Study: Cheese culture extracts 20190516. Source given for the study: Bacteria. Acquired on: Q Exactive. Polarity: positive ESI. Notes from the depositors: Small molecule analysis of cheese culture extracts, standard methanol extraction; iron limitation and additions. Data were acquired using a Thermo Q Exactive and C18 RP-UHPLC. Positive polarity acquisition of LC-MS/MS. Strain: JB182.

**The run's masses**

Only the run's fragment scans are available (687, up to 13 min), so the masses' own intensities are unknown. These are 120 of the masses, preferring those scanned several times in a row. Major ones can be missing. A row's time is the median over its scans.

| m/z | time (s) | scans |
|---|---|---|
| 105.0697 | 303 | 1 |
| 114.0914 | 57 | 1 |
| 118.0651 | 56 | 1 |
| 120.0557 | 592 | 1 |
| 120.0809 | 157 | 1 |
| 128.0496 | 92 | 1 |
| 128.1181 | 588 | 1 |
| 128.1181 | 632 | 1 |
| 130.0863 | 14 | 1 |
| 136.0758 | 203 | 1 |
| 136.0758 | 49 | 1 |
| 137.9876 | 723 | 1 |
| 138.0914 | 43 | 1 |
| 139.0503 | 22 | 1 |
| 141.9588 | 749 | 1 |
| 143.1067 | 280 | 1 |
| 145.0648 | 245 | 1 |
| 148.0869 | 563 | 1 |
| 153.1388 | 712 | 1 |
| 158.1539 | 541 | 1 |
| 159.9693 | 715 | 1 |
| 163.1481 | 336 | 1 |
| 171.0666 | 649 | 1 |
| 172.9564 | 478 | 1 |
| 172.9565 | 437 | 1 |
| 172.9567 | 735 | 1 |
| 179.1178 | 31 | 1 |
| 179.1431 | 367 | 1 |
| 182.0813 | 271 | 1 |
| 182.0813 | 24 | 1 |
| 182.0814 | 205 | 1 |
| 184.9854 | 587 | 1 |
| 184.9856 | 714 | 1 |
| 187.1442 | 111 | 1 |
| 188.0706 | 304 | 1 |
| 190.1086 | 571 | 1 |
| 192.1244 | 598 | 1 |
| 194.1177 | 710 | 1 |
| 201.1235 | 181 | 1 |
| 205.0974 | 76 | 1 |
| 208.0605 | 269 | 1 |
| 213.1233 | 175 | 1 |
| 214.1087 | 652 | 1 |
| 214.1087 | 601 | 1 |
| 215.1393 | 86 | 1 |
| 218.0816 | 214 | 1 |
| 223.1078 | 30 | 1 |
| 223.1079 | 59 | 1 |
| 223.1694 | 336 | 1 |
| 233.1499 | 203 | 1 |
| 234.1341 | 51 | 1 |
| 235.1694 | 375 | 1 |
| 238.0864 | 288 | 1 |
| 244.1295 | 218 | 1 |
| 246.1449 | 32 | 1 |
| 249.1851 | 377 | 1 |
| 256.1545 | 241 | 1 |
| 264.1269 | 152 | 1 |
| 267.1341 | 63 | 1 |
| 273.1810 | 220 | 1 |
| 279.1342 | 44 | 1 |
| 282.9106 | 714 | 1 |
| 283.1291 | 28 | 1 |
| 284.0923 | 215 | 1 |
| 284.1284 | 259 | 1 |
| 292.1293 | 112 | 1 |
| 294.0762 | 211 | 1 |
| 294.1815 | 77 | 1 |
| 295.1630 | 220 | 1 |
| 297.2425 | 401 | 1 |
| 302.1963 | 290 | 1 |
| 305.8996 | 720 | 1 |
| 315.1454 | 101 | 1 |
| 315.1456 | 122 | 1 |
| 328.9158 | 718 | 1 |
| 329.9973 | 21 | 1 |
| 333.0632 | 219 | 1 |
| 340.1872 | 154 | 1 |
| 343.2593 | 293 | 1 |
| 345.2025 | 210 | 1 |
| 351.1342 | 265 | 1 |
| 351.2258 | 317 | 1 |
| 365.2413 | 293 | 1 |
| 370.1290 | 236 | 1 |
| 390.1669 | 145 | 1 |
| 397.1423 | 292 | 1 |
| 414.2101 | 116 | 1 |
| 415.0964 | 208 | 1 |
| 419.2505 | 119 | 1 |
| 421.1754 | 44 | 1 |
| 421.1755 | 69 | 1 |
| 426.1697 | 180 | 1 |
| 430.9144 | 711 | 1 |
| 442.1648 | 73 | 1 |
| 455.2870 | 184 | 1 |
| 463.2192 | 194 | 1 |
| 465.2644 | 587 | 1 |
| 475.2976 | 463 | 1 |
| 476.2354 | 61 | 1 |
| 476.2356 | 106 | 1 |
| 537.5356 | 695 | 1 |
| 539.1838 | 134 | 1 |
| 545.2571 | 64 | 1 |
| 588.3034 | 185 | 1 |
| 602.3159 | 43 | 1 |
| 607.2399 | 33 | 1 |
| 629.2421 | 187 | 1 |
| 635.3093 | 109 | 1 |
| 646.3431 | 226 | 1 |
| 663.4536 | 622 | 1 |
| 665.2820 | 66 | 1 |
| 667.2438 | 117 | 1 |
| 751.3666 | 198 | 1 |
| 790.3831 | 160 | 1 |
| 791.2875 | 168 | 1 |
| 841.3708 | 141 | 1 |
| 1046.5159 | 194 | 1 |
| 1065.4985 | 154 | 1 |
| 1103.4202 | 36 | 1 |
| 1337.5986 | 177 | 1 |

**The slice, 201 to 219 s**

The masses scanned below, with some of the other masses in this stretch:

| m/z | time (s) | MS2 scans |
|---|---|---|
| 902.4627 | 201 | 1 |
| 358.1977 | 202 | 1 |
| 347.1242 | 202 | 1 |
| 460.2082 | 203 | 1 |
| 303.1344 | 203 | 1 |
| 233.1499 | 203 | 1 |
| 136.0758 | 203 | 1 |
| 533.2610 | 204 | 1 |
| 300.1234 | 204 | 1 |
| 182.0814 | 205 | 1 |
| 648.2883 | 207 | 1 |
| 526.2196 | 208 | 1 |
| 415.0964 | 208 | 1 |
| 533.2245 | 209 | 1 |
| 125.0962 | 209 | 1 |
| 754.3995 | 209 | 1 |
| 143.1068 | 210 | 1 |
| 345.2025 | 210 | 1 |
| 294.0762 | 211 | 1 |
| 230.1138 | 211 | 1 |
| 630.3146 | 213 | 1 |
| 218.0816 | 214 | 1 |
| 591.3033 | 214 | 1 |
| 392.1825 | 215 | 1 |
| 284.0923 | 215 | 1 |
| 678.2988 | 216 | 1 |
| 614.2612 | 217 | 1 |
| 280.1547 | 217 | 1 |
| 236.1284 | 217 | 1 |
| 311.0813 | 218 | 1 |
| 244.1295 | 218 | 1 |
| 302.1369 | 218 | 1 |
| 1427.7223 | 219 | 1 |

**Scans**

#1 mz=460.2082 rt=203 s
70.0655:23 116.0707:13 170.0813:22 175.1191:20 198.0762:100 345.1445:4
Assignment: Likely formula C23H29N3O7 ([M+H]+, ion C23H30N3O7+). Confidence 1.00. Class: Polypeptides.
Ranked candidates for C23H29N3O7 [M+H]+:
0.19 O=C(O)CCC(=O)N1CCCC1C(=O)NC(Cc1ccccc1)C(=O)N1CCCC1C(=O)O (in silico)
0.81 something else

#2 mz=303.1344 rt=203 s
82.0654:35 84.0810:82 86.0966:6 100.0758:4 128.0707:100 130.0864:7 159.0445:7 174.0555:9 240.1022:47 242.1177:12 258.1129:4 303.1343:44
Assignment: Composition C16H19N2O4+; not identified further. Confidence 0.98.

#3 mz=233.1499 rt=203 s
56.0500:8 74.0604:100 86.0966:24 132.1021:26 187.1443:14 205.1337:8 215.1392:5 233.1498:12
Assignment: Mass differences fit CH2O2 to 187.1443. Likely formula C10H20N2O4 ([M+H]+, ion C10H21N2O4+). Confidence 0.99. Class: Carboxylic acids and derivatives.

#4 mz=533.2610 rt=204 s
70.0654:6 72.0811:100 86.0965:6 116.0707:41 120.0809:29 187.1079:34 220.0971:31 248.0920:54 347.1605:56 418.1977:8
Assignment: Likely formula C26H36N4O8 ([M+H]+, ion C26H37N4O8+). Confidence 1.00. Class: Polypeptides.
Ranked candidates for C26H36N4O8 [M+H]+:
0.21 CC(NC(=O)C(NC(=O)C(Cc1ccccc1)NC(=O)CCC(=O)O)C(C)C)C(=O)N1CCCC1C(=O)O (in silico)
0.79 something else

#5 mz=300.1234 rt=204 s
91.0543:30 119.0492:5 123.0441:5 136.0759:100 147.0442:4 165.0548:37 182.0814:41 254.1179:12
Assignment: Likely formula C17H17NO4 ([M+H]+, ion C17H18NO4+). Confidence 0.99. Class: Carboxylic acids and derivatives.

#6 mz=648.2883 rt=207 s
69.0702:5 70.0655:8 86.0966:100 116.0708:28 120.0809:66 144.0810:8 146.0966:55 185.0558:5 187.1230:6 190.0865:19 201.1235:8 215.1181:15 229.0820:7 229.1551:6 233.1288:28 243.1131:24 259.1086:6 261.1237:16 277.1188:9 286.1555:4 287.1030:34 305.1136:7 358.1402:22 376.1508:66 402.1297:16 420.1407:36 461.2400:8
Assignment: Tentative composition C30H42N5O11+. Confidence 0.56.

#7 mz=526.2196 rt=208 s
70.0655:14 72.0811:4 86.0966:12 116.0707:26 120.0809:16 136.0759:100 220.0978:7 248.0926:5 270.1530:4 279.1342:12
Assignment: Fragments with one fitting formula: 136.0759 C8H10NO+, 120.0809 C8H10N+, 116.0707 C5H10NO2+, 86.0966 C5H12N+, 70.0655 C4H8N+. Commonly read as 136.0759 (tyrosine immonium), 120.0809 (phenylalanine immonium), though other structures fit. No formula scored well. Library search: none.

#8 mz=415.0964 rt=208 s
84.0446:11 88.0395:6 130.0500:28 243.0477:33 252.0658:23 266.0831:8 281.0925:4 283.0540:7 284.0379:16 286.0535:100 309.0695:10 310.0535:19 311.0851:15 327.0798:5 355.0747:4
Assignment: Mass differences fit C5H7NO3 to 286.0535. Fragments with one fitting formula: 130.0500 C5H8NO3+, 88.0395 C3H6NO2+, 84.0446 C4H6NO+. Tentative formulas, best first: C20H19N2O6S+, score 0.84. If right, neutral C20H18N2O6S, [M+H]+. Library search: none.

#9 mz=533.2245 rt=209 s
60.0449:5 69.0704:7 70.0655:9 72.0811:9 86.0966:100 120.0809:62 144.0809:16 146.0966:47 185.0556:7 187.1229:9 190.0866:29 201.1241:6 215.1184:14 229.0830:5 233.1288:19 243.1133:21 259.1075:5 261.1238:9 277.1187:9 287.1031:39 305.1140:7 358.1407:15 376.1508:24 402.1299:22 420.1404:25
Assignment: Fragments with one fitting formula: 146.0966 C10H12N+, 144.0809 C10H10N+, 120.0809 C8H10N+, 86.0966 C5H12N+, 72.0811 C4H10N+. Commonly read as 120.0809 (phenylalanine immonium), 86.0966 (leucine or isoleucine immonium), though other structures fit. Tentative formulas, best first: C25H33N4O9+, score 0.27. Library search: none.

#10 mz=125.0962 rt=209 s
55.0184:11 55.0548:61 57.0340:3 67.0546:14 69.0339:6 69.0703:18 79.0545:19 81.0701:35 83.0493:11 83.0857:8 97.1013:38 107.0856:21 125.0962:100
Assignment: Composition C8H13O+; not identified further. Confidence 1.00.

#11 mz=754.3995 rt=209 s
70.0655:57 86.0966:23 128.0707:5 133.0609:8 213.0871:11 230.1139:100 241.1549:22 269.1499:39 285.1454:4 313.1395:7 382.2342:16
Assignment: Fragments with one fitting formula: 128.0707 C6H10NO2+, 86.0966 C5H12N+, 70.0655 C4H8N+. Commonly read as 86.0966 (leucine or isoleucine immonium), 70.0655 (proline immonium), though other structures fit. No formula scored well. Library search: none.

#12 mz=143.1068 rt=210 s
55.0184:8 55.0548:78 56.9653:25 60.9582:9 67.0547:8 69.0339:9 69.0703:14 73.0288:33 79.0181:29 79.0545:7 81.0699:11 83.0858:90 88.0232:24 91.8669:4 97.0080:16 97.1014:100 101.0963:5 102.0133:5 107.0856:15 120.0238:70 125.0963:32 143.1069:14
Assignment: Likely formula C8H14O2 ([M+H]+, ion C8H15O2+). Confidence 0.91.
Ranked candidates for C8H14O2 [M+H]+:
0.25 CCCC1CCCC(=O)O1
0.13 gamma-Octanolactone, CCCCC1CCC(=O)O1
0.03 6,6-dimethyloxepan-2-one, CC1(C)CCCC(=O)OC1
0.59 something else

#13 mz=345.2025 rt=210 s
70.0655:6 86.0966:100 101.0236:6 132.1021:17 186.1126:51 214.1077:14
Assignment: Likely formula C16H28N2O6 ([M+H]+, ion C16H29N2O6+). Confidence 0.98.

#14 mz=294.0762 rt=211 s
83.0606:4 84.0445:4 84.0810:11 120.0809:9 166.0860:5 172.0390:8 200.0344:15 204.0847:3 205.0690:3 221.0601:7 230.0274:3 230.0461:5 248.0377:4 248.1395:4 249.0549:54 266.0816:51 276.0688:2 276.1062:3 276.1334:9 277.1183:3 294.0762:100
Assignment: Mass differences fit CO to 266.0816, CH3NO to 249.0549. Tentative composition C17H12NO4+. Confidence 0.53.
Ranked candidates for C17H11NO4 [M+H]+:
0.15 O=C1NC(c2ccc(O)cc2)c2c1oc1ccccc1c2=O
0.05 O=C1NC(c2cccc(O)c2)c2c1oc1ccccc1c2=O
0.80 something else

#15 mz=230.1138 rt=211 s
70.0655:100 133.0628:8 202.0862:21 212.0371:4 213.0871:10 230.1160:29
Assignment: Likely formula C9H15N3O4 ([M+H]+, ion C9H16N3O4+). The call may need more than this one scan. Confidence 0.70.
Ranked candidates for C9H15N3O4 [M+H]+:
0.48 prolylasparagine, NC(=O)CC(NC(=O)C1CCCN1)C(=O)O
0.52 something else

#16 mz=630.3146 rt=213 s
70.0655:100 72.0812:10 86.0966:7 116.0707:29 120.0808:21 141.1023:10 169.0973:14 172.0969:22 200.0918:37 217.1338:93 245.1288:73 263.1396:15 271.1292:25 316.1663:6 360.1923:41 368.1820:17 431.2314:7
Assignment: Fragments with one fitting formula: 172.0969 C8H14NO3+, 169.0973 C8H13N2O2+, 120.0808 C8H10N+, 116.0707 C5H10NO2+, 70.0655 C4H8N+. Commonly read as 120.0808 (phenylalanine immonium), 70.0655 (proline immonium), though other structures fit. No formula scored well. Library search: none.

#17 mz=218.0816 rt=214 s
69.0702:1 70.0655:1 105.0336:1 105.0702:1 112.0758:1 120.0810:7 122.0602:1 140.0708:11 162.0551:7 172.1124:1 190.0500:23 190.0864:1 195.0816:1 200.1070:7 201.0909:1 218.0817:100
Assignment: Composition C12H12NO3+; not identified further. Confidence 0.98.
Ranked candidates for C12H11NO3 [M+H]+:
0.30 4-(ethoxymethylene)-2-phenyloxazol-5-one, CCOC=C1N=C(c2ccccc2)OC1=O
0.03 1-ethyl-4-oxoquinoline-2-carboxylic acid, CCn1c(C(=O)O)cc(=O)c2ccccc21
0.67 something else

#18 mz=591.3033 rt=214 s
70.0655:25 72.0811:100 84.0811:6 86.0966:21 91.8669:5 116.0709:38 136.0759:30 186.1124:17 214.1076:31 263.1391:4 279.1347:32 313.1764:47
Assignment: Composition C29H43N4O9+; not identified further. Confidence 0.99. Class: Carboxylic acids and derivatives.

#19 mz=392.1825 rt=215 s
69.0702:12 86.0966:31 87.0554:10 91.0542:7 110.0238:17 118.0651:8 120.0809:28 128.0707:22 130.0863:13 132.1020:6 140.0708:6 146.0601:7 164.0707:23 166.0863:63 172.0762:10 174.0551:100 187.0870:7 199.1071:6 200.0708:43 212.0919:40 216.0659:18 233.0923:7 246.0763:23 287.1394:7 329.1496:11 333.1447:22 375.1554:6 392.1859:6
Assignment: Fragments with one fitting formula: 130.0863 C6H12NO2+, 128.0707 C6H10NO2+, 120.0809 C8H10N+, 110.0238 C5H4NO2+, 86.0966 C5H12N+. Commonly read as 120.0809 (phenylalanine immonium), 86.0966 (leucine or isoleucine immonium), though other structures fit. Tentative formulas, best first: C19H26N3O6+, score 0.81. If right, neutral C19H25N3O6, [M+H]+. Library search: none.

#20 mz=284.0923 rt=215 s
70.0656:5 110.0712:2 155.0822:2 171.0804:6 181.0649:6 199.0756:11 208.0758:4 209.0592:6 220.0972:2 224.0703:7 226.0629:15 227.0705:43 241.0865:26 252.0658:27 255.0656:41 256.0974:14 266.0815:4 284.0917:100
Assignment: Composition C16H14NO4+; not identified further. Confidence 0.99.

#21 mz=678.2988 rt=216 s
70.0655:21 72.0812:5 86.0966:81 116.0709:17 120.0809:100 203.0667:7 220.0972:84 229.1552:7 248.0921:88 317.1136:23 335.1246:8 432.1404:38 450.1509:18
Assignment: Fragments with one fitting formula: 120.0809 C8H10N+, 116.0709 C5H10NO2+, 86.0966 C5H12N+, 70.0655 C4H8N+. Commonly read as 120.0809 (phenylalanine immonium), 86.0966 (leucine or isoleucine immonium), 70.0655 (proline immonium), though other structures fit. No formula scored well. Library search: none.

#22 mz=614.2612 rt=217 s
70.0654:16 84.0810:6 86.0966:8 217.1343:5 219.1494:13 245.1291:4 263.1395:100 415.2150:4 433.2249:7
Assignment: Fragments with one fitting formula: 86.0966 C5H12N+, 84.0810 C5H10N+, 70.0654 C4H8N+. Commonly read as 70.0654 (proline immonium), though other structures fit. No formula scored well. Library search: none.

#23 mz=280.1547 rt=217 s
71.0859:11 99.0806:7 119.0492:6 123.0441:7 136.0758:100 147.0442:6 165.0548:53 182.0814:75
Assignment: Level 2: C15H21NO4 | [M+H]+ | CCCCCC(=O)NC(Cc1ccc(O)cc1)C(=O)O

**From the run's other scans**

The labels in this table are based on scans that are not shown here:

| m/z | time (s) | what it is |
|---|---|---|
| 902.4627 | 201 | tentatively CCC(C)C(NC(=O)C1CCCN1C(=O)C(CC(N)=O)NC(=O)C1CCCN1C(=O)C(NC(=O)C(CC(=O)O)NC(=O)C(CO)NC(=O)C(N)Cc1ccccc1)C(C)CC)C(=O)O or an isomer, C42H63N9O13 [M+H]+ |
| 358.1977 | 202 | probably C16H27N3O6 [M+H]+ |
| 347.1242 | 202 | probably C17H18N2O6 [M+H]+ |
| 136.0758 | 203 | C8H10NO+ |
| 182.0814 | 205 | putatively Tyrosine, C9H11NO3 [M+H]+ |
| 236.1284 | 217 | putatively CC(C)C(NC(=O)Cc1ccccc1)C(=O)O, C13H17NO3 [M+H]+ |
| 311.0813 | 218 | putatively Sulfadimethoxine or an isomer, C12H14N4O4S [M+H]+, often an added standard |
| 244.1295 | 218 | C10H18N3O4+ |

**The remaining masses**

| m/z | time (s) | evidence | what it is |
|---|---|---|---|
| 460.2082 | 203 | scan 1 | probably C23H29N3O7 [M+H]+ |
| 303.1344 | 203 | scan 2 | C16H19N2O4+ |
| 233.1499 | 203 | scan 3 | probably C10H20N2O4 [M+H]+ |
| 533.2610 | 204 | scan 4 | probably C26H36N4O8 [M+H]+ |
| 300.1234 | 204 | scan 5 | probably C17H17NO4 [M+H]+ |
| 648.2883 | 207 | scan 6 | tentatively C30H42N5O11+ |
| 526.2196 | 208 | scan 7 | unlabelled |
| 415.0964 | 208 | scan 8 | unlabelled |
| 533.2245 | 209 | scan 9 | unlabelled |
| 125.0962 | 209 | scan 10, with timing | probably [M+H-H2O]+ of the molecule that gives 143.1068 (C8H14O2) |
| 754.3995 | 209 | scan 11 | unlabelled |
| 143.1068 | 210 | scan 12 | probably C8H14O2 [M+H]+ |
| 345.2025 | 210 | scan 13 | probably C16H28N2O6 [M+H]+ |
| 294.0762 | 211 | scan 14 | tentatively C17H12NO4+ |
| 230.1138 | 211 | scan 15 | probably C9H15N3O4 [M+H]+ |
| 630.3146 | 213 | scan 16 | unlabelled |
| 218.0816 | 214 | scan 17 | C12H12NO3+ |
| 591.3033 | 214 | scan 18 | C29H43N4O9+ |
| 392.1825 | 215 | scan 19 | unlabelled |
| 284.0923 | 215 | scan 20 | C16H14NO4+ |
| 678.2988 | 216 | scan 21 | unlabelled |
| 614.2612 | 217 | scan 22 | unlabelled |
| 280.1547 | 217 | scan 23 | putatively CCCCCC(=O)NC(Cc1ccc(O)cc1)C(=O)O, C15H21NO4 [M+H]+ |
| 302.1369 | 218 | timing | probably [M+Na]+ of the molecule that gives 280.1547 (putatively CCCCCC(=O)NC(Cc1ccc(O)cc1)C(=O)O) |
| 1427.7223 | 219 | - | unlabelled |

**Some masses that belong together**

- At 210 s, 2 masses probably come from one molecule, C8H14O2: 143.1068 [M+H]+ and 125.0962 [M+H-H2O]+.
- At 217 s, 2 masses probably come from one molecule, putatively CCCCCC(=O)NC(Cc1ccc(O)cc1)C(=O)O (C15H21NO4): 280.1547 [M+H]+ and 302.1369 [M+Na]+.